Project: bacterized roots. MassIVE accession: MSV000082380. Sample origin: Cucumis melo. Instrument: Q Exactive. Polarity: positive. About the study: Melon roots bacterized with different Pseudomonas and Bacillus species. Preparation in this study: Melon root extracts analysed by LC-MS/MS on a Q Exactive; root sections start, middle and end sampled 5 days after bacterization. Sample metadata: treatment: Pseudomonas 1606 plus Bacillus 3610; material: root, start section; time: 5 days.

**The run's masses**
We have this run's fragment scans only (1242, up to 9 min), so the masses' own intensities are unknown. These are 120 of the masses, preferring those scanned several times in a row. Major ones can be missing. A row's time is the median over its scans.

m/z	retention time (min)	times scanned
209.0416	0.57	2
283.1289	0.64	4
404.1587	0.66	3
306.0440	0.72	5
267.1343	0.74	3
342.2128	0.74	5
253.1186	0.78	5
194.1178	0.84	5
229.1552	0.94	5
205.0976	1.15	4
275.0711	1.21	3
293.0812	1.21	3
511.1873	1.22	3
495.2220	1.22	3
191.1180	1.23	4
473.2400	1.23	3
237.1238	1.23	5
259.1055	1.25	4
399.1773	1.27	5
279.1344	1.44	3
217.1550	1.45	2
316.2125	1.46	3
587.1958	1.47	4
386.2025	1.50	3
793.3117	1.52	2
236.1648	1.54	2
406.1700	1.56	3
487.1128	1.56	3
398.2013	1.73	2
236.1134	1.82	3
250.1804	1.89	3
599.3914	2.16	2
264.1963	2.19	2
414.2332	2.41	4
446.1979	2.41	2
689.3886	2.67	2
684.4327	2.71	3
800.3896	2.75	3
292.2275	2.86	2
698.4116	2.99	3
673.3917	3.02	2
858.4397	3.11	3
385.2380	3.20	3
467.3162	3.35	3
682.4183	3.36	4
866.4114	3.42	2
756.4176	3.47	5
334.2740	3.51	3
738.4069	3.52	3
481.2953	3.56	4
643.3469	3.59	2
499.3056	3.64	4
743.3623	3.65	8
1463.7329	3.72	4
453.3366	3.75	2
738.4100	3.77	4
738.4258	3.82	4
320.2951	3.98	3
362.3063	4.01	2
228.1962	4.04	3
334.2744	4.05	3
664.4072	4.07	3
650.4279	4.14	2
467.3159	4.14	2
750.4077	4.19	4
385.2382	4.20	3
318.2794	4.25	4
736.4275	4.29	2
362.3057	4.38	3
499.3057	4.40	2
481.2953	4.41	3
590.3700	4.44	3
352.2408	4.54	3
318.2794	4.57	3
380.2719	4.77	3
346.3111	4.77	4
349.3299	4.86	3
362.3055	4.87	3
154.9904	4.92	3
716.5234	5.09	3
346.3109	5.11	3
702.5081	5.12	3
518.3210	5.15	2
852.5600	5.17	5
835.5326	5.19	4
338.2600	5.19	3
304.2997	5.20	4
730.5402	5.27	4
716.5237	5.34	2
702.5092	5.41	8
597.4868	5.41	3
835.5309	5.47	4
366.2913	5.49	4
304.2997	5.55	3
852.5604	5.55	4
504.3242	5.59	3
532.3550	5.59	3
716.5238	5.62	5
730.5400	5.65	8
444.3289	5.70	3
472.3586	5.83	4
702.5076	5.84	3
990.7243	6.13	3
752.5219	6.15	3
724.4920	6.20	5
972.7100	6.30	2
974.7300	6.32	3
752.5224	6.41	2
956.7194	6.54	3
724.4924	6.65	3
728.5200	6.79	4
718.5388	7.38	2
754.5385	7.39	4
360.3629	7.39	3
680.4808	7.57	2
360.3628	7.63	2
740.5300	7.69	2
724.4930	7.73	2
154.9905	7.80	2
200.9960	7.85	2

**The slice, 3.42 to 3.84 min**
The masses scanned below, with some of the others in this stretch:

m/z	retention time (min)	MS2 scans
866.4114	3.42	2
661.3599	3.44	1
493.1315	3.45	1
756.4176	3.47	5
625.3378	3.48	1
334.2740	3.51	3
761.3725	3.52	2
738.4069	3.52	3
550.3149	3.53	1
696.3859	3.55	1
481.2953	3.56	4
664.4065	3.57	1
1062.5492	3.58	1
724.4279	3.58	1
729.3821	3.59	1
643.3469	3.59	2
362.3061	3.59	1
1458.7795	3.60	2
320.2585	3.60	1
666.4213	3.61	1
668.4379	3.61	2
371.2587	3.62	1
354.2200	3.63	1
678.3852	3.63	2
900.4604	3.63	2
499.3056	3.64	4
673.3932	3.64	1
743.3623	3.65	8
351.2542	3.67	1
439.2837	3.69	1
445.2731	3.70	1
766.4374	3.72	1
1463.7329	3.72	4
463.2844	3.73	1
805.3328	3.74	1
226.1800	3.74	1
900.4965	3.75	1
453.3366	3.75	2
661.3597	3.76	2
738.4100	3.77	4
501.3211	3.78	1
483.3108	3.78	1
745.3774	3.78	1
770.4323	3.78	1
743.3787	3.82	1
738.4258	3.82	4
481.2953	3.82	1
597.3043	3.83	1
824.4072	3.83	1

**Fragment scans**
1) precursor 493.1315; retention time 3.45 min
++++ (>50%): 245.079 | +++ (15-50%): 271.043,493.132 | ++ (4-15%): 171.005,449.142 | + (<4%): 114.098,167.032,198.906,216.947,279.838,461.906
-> Likely formula C21H26O12 ([M+Na]+, ion C21H26NaO12+). Confidence 0.99.
Possible structures for C21H26O12 [M+Na]+ (probability):
- CCCCOC(=O)c1ccccc1C(=O)OC1OC(COC(=O)CC(=O)O)C(O)C(O)C1O (in silico) (0.14)
- something else (0.86)
Fragment ions:
- m/z 493.132 precursor
- m/z 449.142 C20H26NaO10+ (CO2 lost)
- m/z 271.043 C9H12NaO8+
- m/z 245.079 C12H14NaO4+

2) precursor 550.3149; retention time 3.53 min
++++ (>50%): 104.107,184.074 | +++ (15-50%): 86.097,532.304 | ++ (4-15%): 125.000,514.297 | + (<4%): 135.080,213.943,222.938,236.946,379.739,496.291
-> Composition C26H49NO9P+; not identified further. Confidence 0.93.
Fragment ions:
- m/z 532.304 C26H47NO8P+ (H2O lost)
- m/z 184.074 C5H15NO4P+
- m/z 125.000 C2H6O4P+
- m/z 104.107 C5H14NO+
- m/z 86.097 C5H12N+

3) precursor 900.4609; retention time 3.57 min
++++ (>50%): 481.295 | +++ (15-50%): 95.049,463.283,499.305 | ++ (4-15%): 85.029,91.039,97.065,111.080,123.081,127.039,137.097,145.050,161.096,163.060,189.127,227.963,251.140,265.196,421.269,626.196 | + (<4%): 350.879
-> Likely formula C44H66O18 ([M+NH4]+, ion C44H70NO18+). Confidence 0.95.
Possible structures for C44H66O18 [M+NH4]+ (probability):
- CC(=O)OC(C)(C)C=CC(=O)C(C)(O)C1C(O)CC2(C)C3CC=C4C(CC(OC5OC(CO)C(O)C(O)C5OC5OC(CO)C(O)C(O)C5O)C(=O)C4(C)C)C3(C)C(=O)CC12C (in silico) (0.06)
- CC(=O)OC(C)(C)C=CC(=O)C(C)(O)C1C(O)CC2(C)C3CC=C4C(CC(OC5OC(CO)C(OC6OC(CO)C(O)C(O)C6O)C(O)C5O)C(=O)C4(C)C)C3(C)C(=O)CC12C (in silico) (0.04)
- something else (0.90)
Fragment ions:
- m/z 626.196 C24H36NO18+
- m/z 499.305 C30H43O6+
- m/z 481.295 C30H41O5+
- m/z 463.283 C30H39O4+
- m/z 265.196 C20H25+
- m/z 189.127 C13H17O+
- m/z 163.060 C6H11O5+
- m/z 161.096 C11H13O+
- m/z 145.050 C6H9O4+
- m/z 137.097 C9H13O+
- m/z 127.039 C6H7O3+
- m/z 123.081 C8H11O+
- m/z 111.080 C7H11O+
- m/z 97.065 C6H9O+
- m/z 95.049 C6H7O+
- m/z 91.039 C3H7O3+
- m/z 85.029 C4H5O2+

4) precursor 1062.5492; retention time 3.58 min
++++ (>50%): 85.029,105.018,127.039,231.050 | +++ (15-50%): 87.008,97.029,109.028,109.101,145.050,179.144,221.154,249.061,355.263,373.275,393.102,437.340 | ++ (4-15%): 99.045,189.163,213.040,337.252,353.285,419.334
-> Likely formula C51H80O22 ([M+NH4]+, ion C51H84NO22+). Confidence 0.97.
Fragment ions:
- m/z 437.340 C30H45O2+
- m/z 393.102 C15H21O12+
- m/z 373.275 C24H37O3+
- m/z 355.263 C24H35O2+
- m/z 353.285 C25H37O+
- m/z 337.252 C24H33O+
- m/z 249.061 C9H13O8+
- m/z 231.050 C9H11O7+
- m/z 221.154 C14H21O2+
- m/z 213.040 C9H9O6+
- m/z 189.163 C14H21+
- m/z 179.144 C12H19O+
- m/z 145.050 C6H9O4+
- m/z 127.039 C6H7O3+
- m/z 109.101 C8H13+
- m/z 109.028 C6H5O2+
- m/z 105.018 C3H5O4+
- m/z 99.045 C5H7O2+
- m/z 97.029 C5H5O2+
- m/z 87.008 C3H3O3+
- m/z 85.029 C4H5O2+

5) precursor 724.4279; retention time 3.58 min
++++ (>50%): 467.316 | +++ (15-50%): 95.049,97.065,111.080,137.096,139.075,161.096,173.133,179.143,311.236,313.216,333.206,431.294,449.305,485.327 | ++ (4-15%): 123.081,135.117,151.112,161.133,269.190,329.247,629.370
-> Likely formula C38H58O12 ([M+NH4]+, ion C38H62NO12+). Confidence 1.00.
Possible structures for C38H58O12 [M+NH4]+ (probability):
- CC(=O)OC(C)(C)C=CC(=O)C(C)(O)C1CCC2(C)C3CC=C4C(CC(OC5OC(CO)C(O)C(O)C5O)C(O)C4(C)C)C3(C)C(=O)CC12C (0.07)
- CC(=O)OC(C)(C)C=CC(=O)C(C)(O)C1C(O)CC2(C)C3CC=C4C(CC(OC5OC(CO)C(O)C(O)C5O)C(=O)C4(C)C)C3(C)CCC12C (in silico) (0.04)
- CC(=O)OC(C)(C)C=CC(=O)C(C)(O)C1C(O)CC2(C)C3CC=C4C(CCC(OC5OC(CO)C(O)C(O)C5O)C4(C)C)C3(C)C(=O)CC12C (in silico) (0.03)
- something else (0.86)
Fragment ions:
- m/z 629.370 C36H53O9+
- m/z 485.327 C30H45O5+
- m/z 467.316 C30H43O4+
- m/z 333.206 C20H29O4+
- m/z 329.247 C22H33O2+
- m/z 313.216 C21H29O2+
- m/z 311.236 C22H31O+
- m/z 269.190 C19H25O+
- m/z 179.143 C12H19O+
- m/z 173.133 C13H17+
- m/z 161.133 C12H17+
- m/z 161.096 C11H13O+
- m/z 151.112 C10H15O+
- m/z 139.075 C8H11O2+
- m/z 137.096 C9H13O+
- m/z 135.117 C10H15+
- m/z 123.081 C8H11O+
- m/z 111.080 C7H11O+
- m/z 97.065 C6H9O+
- m/z 95.049 C6H7O+

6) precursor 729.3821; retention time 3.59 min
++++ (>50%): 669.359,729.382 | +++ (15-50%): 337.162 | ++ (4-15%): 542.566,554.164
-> Comes out with scan 5, and together they fit one molecule, C38H58O12, as [M+NH4]+ there and [M+Na]+ here. The ion is then C38H58NaO12+.
Possible structures for C38H58O12 [M+Na]+ (probability):
- CC(=O)OC1CC23CC24CCC(OC2OC(CO)C(O)C(O)C2O)C(C)(C)C4CCC3C2(C)CC3(O)OC(C(=O)C4OC4(C)C)C(C)C3C12C (0.35)
- Hyalodendroside A, CC(=O)OC1CC2(CO)C(CCC3(C)C2CCC2=C4C(=O)CC5C(C)COC(O)C45CCC23C)C(C)(C)C1OC1OC(CO)C(O)C(O)C1O (0.03)
- something else (0.62)
Fragment ions:
- m/z 729.382 precursor
- m/z 669.359 C36H54NaO10+ (C2H4O2 lost)
- m/z 337.162 C16H26NaO6+

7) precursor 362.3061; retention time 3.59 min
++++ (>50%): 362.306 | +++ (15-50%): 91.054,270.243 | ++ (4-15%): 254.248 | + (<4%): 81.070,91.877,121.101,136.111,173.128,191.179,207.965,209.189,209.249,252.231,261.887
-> Composition C23H40NO2+; not identified further. Confidence 1.00. Class: Benzene and substituted derivatives.
Fragment ions:
- m/z 362.306 precursor
- m/z 270.243 C16H32NO2+ (C7H8 lost)
- m/z 254.248 C16H32NO+
- m/z 252.231 C16H30NO+
- m/z 191.179 C14H23+
- m/z 136.111 C9H14N+
- m/z 91.054 C7H7+

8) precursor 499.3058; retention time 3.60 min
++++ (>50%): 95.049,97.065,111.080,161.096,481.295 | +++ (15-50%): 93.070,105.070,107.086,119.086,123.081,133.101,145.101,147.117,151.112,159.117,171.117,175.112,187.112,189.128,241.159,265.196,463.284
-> Composition C30H43O6+; not identified further. Confidence 1.00.
Fragment ions:
- m/z 481.295 C30H41O5+ (H2O lost)
- m/z 463.284 C30H39O4+ (2 H2O lost)
- m/z 265.196 C20H25+
- m/z 241.159 C17H21O+
- m/z 189.128 C13H17O+
- m/z 187.112 C13H15O+
- m/z 175.112 C12H15O+
- m/z 171.117 C13H15+
- m/z 161.096 C11H13O+
- m/z 159.117 C12H15+
- m/z 151.112 C10H15O+
- m/z 147.117 C11H15+
- m/z 145.101 C11H13+
- m/z 133.101 C10H13+
- m/z 123.081 C8H11O+
- m/z 119.086 C9H11+
- m/z 111.080 C7H11O+
- m/z 107.086 C8H11+
- m/z 105.070 C8H9+
- m/z 97.065 C6H9O+
- m/z 95.049 C6H7O+
- m/z 93.070 C7H9+

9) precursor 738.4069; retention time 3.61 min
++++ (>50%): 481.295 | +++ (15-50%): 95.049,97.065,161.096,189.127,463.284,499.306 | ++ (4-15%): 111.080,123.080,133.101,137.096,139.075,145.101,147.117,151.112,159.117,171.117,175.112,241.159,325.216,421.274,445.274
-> Level 2: Cucurbitacin B 2-O-beta-D-glucoside | C38H56O13 | [M+NH4]+ | CC(=O)OC(C)(C)C=CC(=O)C(C)(O)C1C(O)CC2(C)C3CC=C4C(CC(OC5OC(CO)C(O)C(O)C5O)C(=O)C4(C)C)C3(C)C(=O)CC12C A positional isomer or stereoisomer could give the same spectrum.
Fragment ions:
- m/z 481.295 C30H41O5+
- m/z 421.274 C28H37O3+
- m/z 325.216 C22H29O2+
- m/z 241.159 C17H21O+
- m/z 189.127 C13H17O+
- m/z 175.112 C12H15O+
- m/z 171.117 C13H15+
- m/z 161.096 C11H13O+
- m/z 159.117 C12H15+
- m/z 151.112 C10H15O+
- m/z 147.117 C11H15+
- m/z 145.101 C11H13+
- m/z 139.075 C8H11O2+
- m/z 137.096 C9H13O+
- m/z 133.101 C10H13+
- m/z 123.080 C8H11O+
- m/z 111.080 C7H11O+
- m/z 97.065 C6H9O+
- m/z 95.049 C6H7O+

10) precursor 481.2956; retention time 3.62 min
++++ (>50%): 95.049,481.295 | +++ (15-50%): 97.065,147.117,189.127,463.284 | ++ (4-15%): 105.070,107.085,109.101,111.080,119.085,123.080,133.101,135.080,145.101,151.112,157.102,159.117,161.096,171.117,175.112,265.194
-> Composition C30H41O5+; not identified further. Confidence 1.00.
Fragment ions:
- m/z 481.295 precursor
- m/z 463.284 C30H39O4+ (H2O lost)
- m/z 189.127 C13H17O+
- m/z 175.112 C12H15O+
- m/z 171.117 C13H15+
- m/z 161.096 C11H13O+
- m/z 159.117 C12H15+
- m/z 157.102 C12H13+
- m/z 151.112 C10H15O+
- m/z 147.117 C11H15+
- m/z 145.101 C11H13+
- m/z 135.080 C9H11O+
- m/z 133.101 C10H13+
- m/z 123.080 C8H11O+
- m/z 119.085 C9H11+
- m/z 111.080 C7H11O+
- m/z 109.101 C8H13+
- m/z 107.085 C8H11+
- m/z 105.070 C8H9+
- m/z 97.065 C6H9O+
- m/z 95.049 C6H7O+

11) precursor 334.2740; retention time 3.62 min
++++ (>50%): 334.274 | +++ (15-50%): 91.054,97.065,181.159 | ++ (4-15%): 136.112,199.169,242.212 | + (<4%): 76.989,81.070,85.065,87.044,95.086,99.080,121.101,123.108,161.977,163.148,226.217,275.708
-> Composition C21H36NO2+; not identified further. Confidence 0.99.
Fragment ions:
- m/z 334.274 precursor
- m/z 242.212 C14H28NO2+ (C7H8 lost)
- m/z 199.169 C12H23O2+
- m/z 181.159 C12H21O+
- m/z 163.148 C12H19+
- m/z 136.112 C9H14N+
- m/z 99.080 C6H11O+
- m/z 97.065 C6H9O+
- m/z 91.054 C7H7+

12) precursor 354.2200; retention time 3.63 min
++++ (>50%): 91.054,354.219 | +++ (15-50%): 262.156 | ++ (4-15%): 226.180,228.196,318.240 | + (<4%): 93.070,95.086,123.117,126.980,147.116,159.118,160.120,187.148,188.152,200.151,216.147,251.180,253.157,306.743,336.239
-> Tentative composition C20H33ClNO2+. Confidence 0.73.
Fragment ions:
- m/z 354.219 precursor
- m/z 262.156 C13H25ClNO2+ (C7H8 lost)
- m/z 228.196 C13H26NO2+
- m/z 226.180 C13H24NO2+
- m/z 91.054 C7H7+

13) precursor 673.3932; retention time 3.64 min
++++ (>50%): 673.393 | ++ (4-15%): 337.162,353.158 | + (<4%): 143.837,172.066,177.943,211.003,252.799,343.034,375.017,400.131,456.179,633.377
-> Composition C36H58NaO10+; not identified further. Confidence 0.90.
Fragment ions:
- m/z 673.393 precursor
- m/z 353.158 C16H26NaO7+
- m/z 337.162 C16H26NaO6+

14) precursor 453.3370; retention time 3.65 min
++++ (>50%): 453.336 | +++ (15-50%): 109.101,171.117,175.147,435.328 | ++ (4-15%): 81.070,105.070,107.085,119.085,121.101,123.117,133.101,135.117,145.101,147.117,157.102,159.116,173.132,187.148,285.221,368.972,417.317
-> Composition C30H45O3+; not identified further. Confidence 1.00.
Fragment ions:
- m/z 453.336 precursor
- m/z 417.317 C30H41O+ (2 H2O lost)
- m/z 285.221 C20H29O+
- m/z 187.148 C14H19+
- m/z 173.132 C13H17+
- m/z 171.117 C13H15+
- m/z 159.116 C12H15+
- m/z 157.102 C12H13+
- m/z 147.117 C11H15+
- m/z 145.101 C11H13+
- m/z 135.117 C10H15+
- m/z 133.101 C10H13+
- m/z 123.117 C9H15+
- m/z 119.085 C9H11+
- m/z 109.101 C8H13+
- m/z 107.085 C8H11+
- m/z 105.070 C8H9+
- m/z 81.070 C6H9+

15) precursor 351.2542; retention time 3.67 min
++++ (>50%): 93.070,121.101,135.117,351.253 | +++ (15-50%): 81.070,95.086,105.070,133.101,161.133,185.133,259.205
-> Tentative composition C21H35O4+. Confidence 0.75.
Fragment ions:
- m/z 351.253 precursor
- m/z 259.205 C18H27O+ (C3H8O3 lost)
- m/z 185.133 C14H17+
- m/z 161.133 C12H17+
- m/z 135.117 C10H15+
- m/z 133.101 C10H13+
- m/z 105.070 C8H9+
- m/z 95.086 C7H11+
- m/z 93.070 C7H9+
- m/z 81.070 C6H9+

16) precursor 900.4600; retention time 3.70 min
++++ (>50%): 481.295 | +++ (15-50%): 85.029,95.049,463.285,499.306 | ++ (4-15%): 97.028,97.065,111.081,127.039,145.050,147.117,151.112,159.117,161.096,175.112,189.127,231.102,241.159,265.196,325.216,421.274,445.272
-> Likely formula C44H66O18 ([M+NH4]+, ion C44H70NO18+). Confidence 0.94.
Possible structures for C44H66O18 [M+NH4]+ (probability):
- CC(=O)OC(C)(C)C=CC(=O)C(C)(O)C1C(O)CC2(C)C3CC=C4C(CC(OC5OC(CO)C(O)C(O)C5OC5OC(CO)C(O)C(O)C5O)C(=O)C4(C)C)C3(C)C(=O)CC12C (in silico) (0.06)
- CC(=O)OC(C)(C)C=CC(=O)C(C)(O)C1C(O)CC2(C)C3CC=C4C(CC(OC5OC(CO)C(OC6OC(CO)C(O)C(O)C6O)C(O)C5O)C(=O)C4(C)C)C3(C)C(=O)CC12C (in silico) (0.04)
- something else (0.90)
Fragment ions:
- m/z 499.306 C30H43O6+
- m/z 481.295 C30H41O5+
- m/z 463.285 C30H39O4+
- m/z 445.272 C30H37O3+
- m/z 421.274 C28H37O3+
- m/z 325.216 C22H29O2+
- m/z 265.196 C20H25+
- m/z 241.159 C17H21O+
- m/z 231.102 C14H15O3+
- m/z 189.127 C13H17O+
- m/z 175.112 C12H15O+
- m/z 161.096 C11H13O+
- m/z 159.117 C12H15+
- m/z 151.112 C10H15O+
- m/z 147.117 C11H15+
- m/z 145.050 C6H9O4+
- m/z 127.039 C6H7O3+
- m/z 111.081 C7H11O+
- m/z 97.065 C6H9O+
- m/z 97.028 C5H5O2+
- m/z 95.049 C6H7O+
- m/z 85.029 C4H5O2+

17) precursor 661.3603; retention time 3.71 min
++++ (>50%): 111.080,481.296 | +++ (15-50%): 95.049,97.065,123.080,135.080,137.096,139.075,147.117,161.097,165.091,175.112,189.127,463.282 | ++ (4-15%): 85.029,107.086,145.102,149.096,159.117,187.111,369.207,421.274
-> Composition C36H53O11+; not identified further. Confidence 1.00.
Fragment ions:
- m/z 481.296 C30H41O5+
- m/z 421.274 C28H37O3+
- m/z 369.207 C23H29O4+
- m/z 189.127 C13H17O+
- m/z 187.111 C13H15O+
- m/z 175.112 C12H15O+
- m/z 165.091 C10H13O2+
- m/z 161.097 C11H13O+
- m/z 159.117 C12H15+
- m/z 149.096 C10H13O+
- m/z 147.117 C11H15+
- m/z 145.102 C11H13+
- m/z 139.075 C8H11O2+
- m/z 137.096 C9H13O+
- m/z 135.080 C9H11O+
- m/z 123.080 C8H11O+
- m/z 111.080 C7H11O+
- m/z 107.086 C8H11+
- m/z 97.065 C6H9O+
- m/z 95.049 C6H7O+
- m/z 85.029 C4H5O2+

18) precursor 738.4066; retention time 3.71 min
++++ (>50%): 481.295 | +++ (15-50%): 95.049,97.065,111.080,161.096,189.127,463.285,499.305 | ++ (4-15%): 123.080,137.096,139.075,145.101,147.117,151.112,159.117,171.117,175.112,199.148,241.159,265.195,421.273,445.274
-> C38H56O13, seen as [M+NH4]+. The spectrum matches Cucurbitacin B 2-O-beta-D-glucoside, CC(=O)OC(C)(C)C=CC(=O)C(C)(O)C1C(O)CC2(C)C3CC=C4C(CC(OC5OC(CO)C(O)C(O)C5O)C(=O)C4(C)C)C3(C)C(=O)CC12C (MSI level 2). No standard was run, so an isomer is possible.
Fragment ions:
- m/z 481.295 C30H41O5+
- m/z 421.273 C28H37O3+
- m/z 265.195 C20H25+
- m/z 241.159 C17H21O+
- m/z 199.148 C15H19+
- m/z 189.127 C13H17O+
- m/z 175.112 C12H15O+
- m/z 171.117 C13H15+
- m/z 161.096 C11H13O+
- m/z 159.117 C12H15+
- m/z 151.112 C10H15O+
- m/z 147.117 C11H15+
- m/z 145.101 C11H13+
- m/z 139.075 C8H11O2+
- m/z 137.096 C9H13O+
- m/z 123.080 C8H11O+
- m/z 111.080 C7H11O+
- m/z 97.065 C6H9O+
- m/z 95.049 C6H7O+

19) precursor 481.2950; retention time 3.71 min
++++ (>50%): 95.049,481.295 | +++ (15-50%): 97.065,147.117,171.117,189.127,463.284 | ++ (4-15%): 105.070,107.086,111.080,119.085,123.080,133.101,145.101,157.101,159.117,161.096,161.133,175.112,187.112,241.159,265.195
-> Composition C30H41O5+; not identified further. Confidence 1.00.
Fragment ions:
- m/z 481.295 precursor
- m/z 463.284 C30H39O4+ (H2O lost)
- m/z 265.195 C20H25+
- m/z 241.159 C17H21O+
- m/z 189.127 C13H17O+
- m/z 187.112 C13H15O+
- m/z 175.112 C12H15O+
- m/z 171.117 C13H15+
- m/z 161.133 C12H17+
- m/z 161.096 C11H13O+
- m/z 159.117 C12H15+
- m/z 157.101 C12H13+
- m/z 147.117 C11H15+
- m/z 145.101 C11H13+
- m/z 133.101 C10H13+
- m/z 123.080 C8H11O+
- m/z 119.085 C9H11+
- m/z 111.080 C7H11O+
- m/z 107.086 C8H11+
- m/z 105.070 C8H9+
- m/z 97.065 C6H9O+
- m/z 95.049 C6H7O+

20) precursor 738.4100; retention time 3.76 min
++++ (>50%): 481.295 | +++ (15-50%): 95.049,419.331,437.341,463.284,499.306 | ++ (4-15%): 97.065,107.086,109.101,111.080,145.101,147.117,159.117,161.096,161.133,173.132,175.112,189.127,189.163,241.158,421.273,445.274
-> Level 3: C38H56O13 | [M+NH4]+ | Cucurbitacin B 2-O-beta-D-glucoside or isomer | CC(=O)OC(C)(C)C=CC(=O)C(C)(O)C1C(O)CC2(C)C3CC=C4C(CC(OC5OC(CO)C(O)C(O)C5O)C(=O)C4(C)C)C3(C)C(=O)CC12C.
Fragment ions:
- m/z 499.306 C30H43O6+
- m/z 481.295 C30H41O5+
- m/z 421.273 C28H37O3+
- m/z 241.158 C17H21O+
- m/z 189.127 C13H17O+
- m/z 175.112 C12H15O+
- m/z 161.133 C12H17+
- m/z 161.096 C11H13O+
- m/z 159.117 C12H15+
- m/z 147.117 C11H15+
- m/z 145.101 C11H13+
- m/z 111.080 C7H11O+
- m/z 109.101 C8H13+
- m/z 107.086 C8H11+
- m/z 97.065 C6H9O+
- m/z 95.049 C6H7O+

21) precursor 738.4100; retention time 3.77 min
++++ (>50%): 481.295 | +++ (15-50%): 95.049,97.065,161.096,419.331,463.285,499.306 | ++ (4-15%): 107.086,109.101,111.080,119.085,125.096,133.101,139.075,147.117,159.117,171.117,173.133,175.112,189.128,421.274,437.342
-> Level 3: C38H56O13 | [M+NH4]+ | Cucurbitacin B 2-O-beta-D-glucoside or isomer | CC(=O)OC(C)(C)C=CC(=O)C(C)(O)C1C(O)CC2(C)C3CC=C4C(CC(OC5OC(CO)C(O)C(O)C5O)C(=O)C4(C)C)C3(C)C(=O)CC12C.
Fragment ions:
- m/z 481.295 C30H41O5+
- m/z 421.274 C28H37O3+
- m/z 189.128 C13H17O+
- m/z 175.112 C12H15O+
- m/z 171.117 C13H15+
- m/z 161.096 C11H13O+
- m/z 159.117 C12H15+
- m/z 147.117 C11H15+
- m/z 139.075 C8H11O2+
- m/z 133.101 C10H13+
- m/z 119.085 C9H11+
- m/z 111.080 C7H11O+
- m/z 109.101 C8H13+
- m/z 107.086 C8H11+
- m/z 97.065 C6H9O+
- m/z 95.049 C6H7O+

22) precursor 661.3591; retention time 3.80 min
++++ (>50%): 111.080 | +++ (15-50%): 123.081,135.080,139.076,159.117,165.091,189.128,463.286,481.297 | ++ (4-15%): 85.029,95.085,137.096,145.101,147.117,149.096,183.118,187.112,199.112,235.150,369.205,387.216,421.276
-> Composition C36H53O11+; not identified further. Confidence 1.00.
Fragment ions:
- m/z 481.297 C30H41O5+
- m/z 463.286 C30H39O4+
- m/z 387.216 C23H31O5+
- m/z 369.205 C23H29O4+
- m/z 199.112 C14H15O+
- m/z 189.128 C13H17O+
- m/z 187.112 C13H15O+
- m/z 183.118 C14H15+
- m/z 165.091 C10H13O2+
- m/z 159.117 C12H15+
- m/z 149.096 C10H13O+
- m/z 147.117 C11H15+
- m/z 145.101 C11H13+
- m/z 139.076 C8H11O2+
- m/z 137.096 C9H13O+
- m/z 135.080 C9H11O+
- m/z 123.081 C8H11O+
- m/z 111.080 C7H11O+
- m/z 95.085 C7H11+
- m/z 85.029 C4H5O2+

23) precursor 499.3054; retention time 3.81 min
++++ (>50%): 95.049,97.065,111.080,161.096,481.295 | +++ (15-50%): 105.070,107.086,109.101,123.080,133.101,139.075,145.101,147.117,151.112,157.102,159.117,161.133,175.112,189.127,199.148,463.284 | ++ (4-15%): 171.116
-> Composition C30H43O6+; not identified further. Confidence 1.00.
Fragment ions:
- m/z 481.295 C30H41O5+ (H2O lost)
- m/z 463.284 C30H39O4+ (2 H2O lost)
- m/z 199.148 C15H19+
- m/z 189.127 C13H17O+
- m/z 175.112 C12H15O+
- m/z 171.116 C13H15+
- m/z 161.133 C12H17+
- m/z 161.096 C11H13O+
- m/z 159.117 C12H15+
- m/z 157.102 C12H13+
- m/z 151.112 C10H15O+
- m/z 147.117 C11H15+
- m/z 145.101 C11H13+
- m/z 139.075 C8H11O2+
- m/z 133.101 C10H13+
- m/z 123.080 C8H11O+
- m/z 111.080 C7H11O+
- m/z 109.101 C8H13+
- m/z 107.086 C8H11+
- m/z 105.070 C8H9+
- m/z 97.065 C6H9O+
- m/z 95.049 C6H7O+

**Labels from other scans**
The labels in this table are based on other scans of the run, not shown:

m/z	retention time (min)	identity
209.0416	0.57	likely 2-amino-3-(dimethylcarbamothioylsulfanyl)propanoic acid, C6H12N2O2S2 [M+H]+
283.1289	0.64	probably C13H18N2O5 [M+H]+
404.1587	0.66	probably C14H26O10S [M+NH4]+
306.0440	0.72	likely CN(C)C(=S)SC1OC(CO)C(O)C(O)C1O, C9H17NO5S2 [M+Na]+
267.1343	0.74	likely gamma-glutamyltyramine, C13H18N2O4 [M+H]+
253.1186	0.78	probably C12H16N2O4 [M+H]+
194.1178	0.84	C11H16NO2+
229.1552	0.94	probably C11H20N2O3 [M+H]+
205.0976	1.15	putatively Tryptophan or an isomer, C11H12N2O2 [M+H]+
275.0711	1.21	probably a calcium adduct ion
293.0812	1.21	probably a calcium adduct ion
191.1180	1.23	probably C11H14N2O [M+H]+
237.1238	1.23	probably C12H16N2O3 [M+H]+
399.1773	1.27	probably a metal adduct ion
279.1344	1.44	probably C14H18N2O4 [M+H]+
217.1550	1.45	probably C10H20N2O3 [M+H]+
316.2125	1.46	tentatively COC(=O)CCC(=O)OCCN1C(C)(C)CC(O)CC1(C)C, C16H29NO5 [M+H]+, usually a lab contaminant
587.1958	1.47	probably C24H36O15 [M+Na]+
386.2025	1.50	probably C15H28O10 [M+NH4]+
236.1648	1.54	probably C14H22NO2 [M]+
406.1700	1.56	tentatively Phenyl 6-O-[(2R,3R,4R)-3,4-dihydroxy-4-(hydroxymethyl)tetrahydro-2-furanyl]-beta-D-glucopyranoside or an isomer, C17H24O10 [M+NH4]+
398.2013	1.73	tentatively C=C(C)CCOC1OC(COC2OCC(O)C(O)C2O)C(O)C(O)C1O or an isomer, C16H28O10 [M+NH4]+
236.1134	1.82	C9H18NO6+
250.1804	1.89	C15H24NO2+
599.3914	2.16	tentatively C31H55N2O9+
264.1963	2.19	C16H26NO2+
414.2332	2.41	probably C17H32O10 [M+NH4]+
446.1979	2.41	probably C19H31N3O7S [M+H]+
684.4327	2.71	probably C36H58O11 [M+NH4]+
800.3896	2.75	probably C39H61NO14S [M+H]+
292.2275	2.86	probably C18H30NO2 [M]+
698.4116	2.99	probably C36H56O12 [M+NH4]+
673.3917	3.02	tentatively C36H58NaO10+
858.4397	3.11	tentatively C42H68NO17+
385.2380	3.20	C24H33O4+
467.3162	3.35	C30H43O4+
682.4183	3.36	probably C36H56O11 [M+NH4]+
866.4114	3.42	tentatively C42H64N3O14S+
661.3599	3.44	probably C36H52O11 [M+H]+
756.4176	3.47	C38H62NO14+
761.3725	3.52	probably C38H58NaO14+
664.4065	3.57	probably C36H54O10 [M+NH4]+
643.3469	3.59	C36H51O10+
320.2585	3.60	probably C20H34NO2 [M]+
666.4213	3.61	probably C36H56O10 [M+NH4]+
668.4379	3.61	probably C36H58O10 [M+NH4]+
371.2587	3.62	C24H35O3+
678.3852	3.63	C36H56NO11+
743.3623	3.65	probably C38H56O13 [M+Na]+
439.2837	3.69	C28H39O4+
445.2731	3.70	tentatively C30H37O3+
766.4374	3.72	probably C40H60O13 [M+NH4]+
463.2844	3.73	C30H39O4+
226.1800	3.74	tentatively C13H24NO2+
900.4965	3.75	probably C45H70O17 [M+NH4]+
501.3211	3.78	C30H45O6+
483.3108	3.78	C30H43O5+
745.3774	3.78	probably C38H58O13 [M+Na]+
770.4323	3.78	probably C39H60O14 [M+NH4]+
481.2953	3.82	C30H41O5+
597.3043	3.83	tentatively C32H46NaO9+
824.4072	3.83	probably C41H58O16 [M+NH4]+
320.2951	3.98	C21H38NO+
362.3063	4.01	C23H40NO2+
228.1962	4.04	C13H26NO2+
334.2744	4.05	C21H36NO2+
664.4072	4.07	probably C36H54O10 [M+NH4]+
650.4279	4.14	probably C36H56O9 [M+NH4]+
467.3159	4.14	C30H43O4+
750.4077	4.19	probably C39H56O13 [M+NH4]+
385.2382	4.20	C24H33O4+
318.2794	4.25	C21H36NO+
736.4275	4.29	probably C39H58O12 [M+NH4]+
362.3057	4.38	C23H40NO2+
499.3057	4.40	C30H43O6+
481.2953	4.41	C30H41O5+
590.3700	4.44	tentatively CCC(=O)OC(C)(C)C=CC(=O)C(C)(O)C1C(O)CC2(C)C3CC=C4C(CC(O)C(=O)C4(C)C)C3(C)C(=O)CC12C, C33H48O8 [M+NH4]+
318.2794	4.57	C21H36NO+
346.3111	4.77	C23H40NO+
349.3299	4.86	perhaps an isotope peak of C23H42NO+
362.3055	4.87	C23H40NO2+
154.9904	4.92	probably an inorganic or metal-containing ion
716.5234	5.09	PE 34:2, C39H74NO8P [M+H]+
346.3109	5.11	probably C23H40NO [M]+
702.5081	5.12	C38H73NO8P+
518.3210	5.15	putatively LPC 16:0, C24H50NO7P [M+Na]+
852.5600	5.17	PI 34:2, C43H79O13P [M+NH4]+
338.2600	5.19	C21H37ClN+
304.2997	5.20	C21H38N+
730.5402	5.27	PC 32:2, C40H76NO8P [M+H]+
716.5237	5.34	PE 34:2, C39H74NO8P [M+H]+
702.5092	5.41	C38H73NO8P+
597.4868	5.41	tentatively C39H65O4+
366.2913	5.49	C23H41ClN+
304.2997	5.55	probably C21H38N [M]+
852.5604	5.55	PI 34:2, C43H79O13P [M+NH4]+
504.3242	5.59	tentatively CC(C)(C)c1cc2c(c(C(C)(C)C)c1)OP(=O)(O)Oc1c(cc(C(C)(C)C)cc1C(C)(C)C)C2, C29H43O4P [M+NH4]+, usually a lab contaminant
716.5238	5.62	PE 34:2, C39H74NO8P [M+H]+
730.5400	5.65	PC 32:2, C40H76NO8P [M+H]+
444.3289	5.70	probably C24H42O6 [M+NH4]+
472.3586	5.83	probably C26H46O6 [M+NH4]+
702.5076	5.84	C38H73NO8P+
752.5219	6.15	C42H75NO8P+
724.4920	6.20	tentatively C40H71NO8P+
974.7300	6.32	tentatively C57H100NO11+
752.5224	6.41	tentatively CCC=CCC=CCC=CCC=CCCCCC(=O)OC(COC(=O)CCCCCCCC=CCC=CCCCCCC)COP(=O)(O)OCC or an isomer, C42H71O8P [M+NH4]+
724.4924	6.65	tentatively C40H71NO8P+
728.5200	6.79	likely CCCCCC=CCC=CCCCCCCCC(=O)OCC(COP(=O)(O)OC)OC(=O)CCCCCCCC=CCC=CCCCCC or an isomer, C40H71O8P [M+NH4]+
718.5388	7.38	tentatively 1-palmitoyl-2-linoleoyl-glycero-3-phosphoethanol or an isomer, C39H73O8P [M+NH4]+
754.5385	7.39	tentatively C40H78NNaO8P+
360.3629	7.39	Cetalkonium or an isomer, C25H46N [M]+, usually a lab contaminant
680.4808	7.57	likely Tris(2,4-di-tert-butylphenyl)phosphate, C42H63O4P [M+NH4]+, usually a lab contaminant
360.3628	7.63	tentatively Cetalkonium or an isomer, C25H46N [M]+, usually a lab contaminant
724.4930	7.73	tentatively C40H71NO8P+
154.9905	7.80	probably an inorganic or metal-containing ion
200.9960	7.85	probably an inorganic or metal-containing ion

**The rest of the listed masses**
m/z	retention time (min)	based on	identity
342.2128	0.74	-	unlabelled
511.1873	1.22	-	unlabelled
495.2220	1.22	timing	probably [2M+Na]+ of the molecule that gives 237.1238 (C12H16N2O3)
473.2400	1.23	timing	probably [2M+H]+ of the molecule that gives 237.1238 (C12H16N2O3)
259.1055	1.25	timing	probably [M+Na]+ of the molecule that gives 237.1238 (C12H16N2O3)
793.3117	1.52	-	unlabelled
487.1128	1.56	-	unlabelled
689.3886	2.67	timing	probably [M+Na]+ of the molecule that gives 684.4327 (C36H58O11)
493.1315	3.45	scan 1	probably C21H26O12 [M+Na]+
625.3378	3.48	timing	probably [M+H-2H2O]+ of the molecule that gives 661.3599 (C36H52O11)
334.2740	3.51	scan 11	C21H36NO2+
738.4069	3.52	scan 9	putatively Cucurbitacin B 2-O-beta-D-glucoside or an isomer, C38H56O13 [M+NH4]+
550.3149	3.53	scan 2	C26H49NO9P+
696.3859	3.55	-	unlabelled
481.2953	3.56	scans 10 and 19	C30H41O5+
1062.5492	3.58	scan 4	probably C51H80O22 [M+NH4]+
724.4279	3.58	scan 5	probably C38H58O12 [M+NH4]+
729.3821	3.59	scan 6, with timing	probably [M+Na]+ of the molecule that gives 724.4279 (C38H58O12)
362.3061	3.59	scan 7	C23H40NO2+
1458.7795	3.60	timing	probably [2M+NH4]+ of the molecule that gives 738.4069 (putatively Cucurbitacin B 2-O-beta-D-glucoside or an isomer)
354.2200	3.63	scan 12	tentatively C20H33ClNO2+
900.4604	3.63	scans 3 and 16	probably C44H66O18 [M+NH4]+
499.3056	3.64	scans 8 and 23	C30H43O6+
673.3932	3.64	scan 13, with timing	probably [M+Na]+ of the molecule that gives 668.4379 (C36H58O10)
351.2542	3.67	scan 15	tentatively C21H35O4+
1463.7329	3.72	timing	probably [2M+Na]+ of the molecule that gives 743.3623 (C38H56O13)
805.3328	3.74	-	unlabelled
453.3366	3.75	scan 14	C30H45O3+
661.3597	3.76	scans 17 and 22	C36H53O11+
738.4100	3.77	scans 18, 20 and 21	putatively Cucurbitacin B 2-O-beta-D-glucoside or an isomer, C38H56O13 [M+NH4]+
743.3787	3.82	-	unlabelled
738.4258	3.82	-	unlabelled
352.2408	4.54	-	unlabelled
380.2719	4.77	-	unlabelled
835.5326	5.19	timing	probably [M+H]+ of the molecule that gives 852.5600 (PI 34:2)
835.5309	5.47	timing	probably [M+H]+ of the molecule that gives 852.5604 (PI 34:2)
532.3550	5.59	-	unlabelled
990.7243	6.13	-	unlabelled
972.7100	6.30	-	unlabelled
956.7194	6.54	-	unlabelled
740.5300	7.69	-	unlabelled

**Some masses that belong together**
- At 1.23 min, 4 masses probably come from one molecule, C12H16N2O3: 237.1238 [M+H]+, 259.1055 [M+Na]+, 473.2400 [2M+H]+ and 495.2220 [2M+Na]+.
- At 2.71 min, 2 masses probably come from one molecule, C36H58O11: 684.4327 [M+NH4]+ and 689.3886 [M+Na]+.
- At 3.44 min, 2 masses probably come from one molecule, C36H52O11: 661.3599 [M+H]+ and 625.3378 [M+H-2H2O]+.
- At 3.52 min, 2 masses probably come from one molecule, putatively Cucurbitacin B 2-O-beta-D-glucoside or an isomer (C38H56O13): 738.4069 [M+NH4]+ and 1458.7795 [2M+NH4]+.
- At 3.58 min, 2 masses probably come from one molecule, C38H58O12: 724.4279 [M+NH4]+ and 729.3821 [M+Na]+.
- At 3.61 min, 2 masses probably come from one molecule, C36H58O10: 668.4379 [M+NH4]+ and 673.3932 [M+Na]+.
- At 3.65 min, 2 masses probably come from one molecule, C38H56O13: 743.3623 [M+Na]+ and 1463.7329 [2M+Na]+.
- At 5.17 min, 2 masses probably come from one molecule, PI 34:2 (C43H79O13P): 852.5600 [M+NH4]+ and 835.5326 [M+H]+.
- At 5.55 min, 2 masses probably come from one molecule, PI 34:2 (C43H79O13P): 852.5604 [M+NH4]+ and 835.5309 [M+H]+.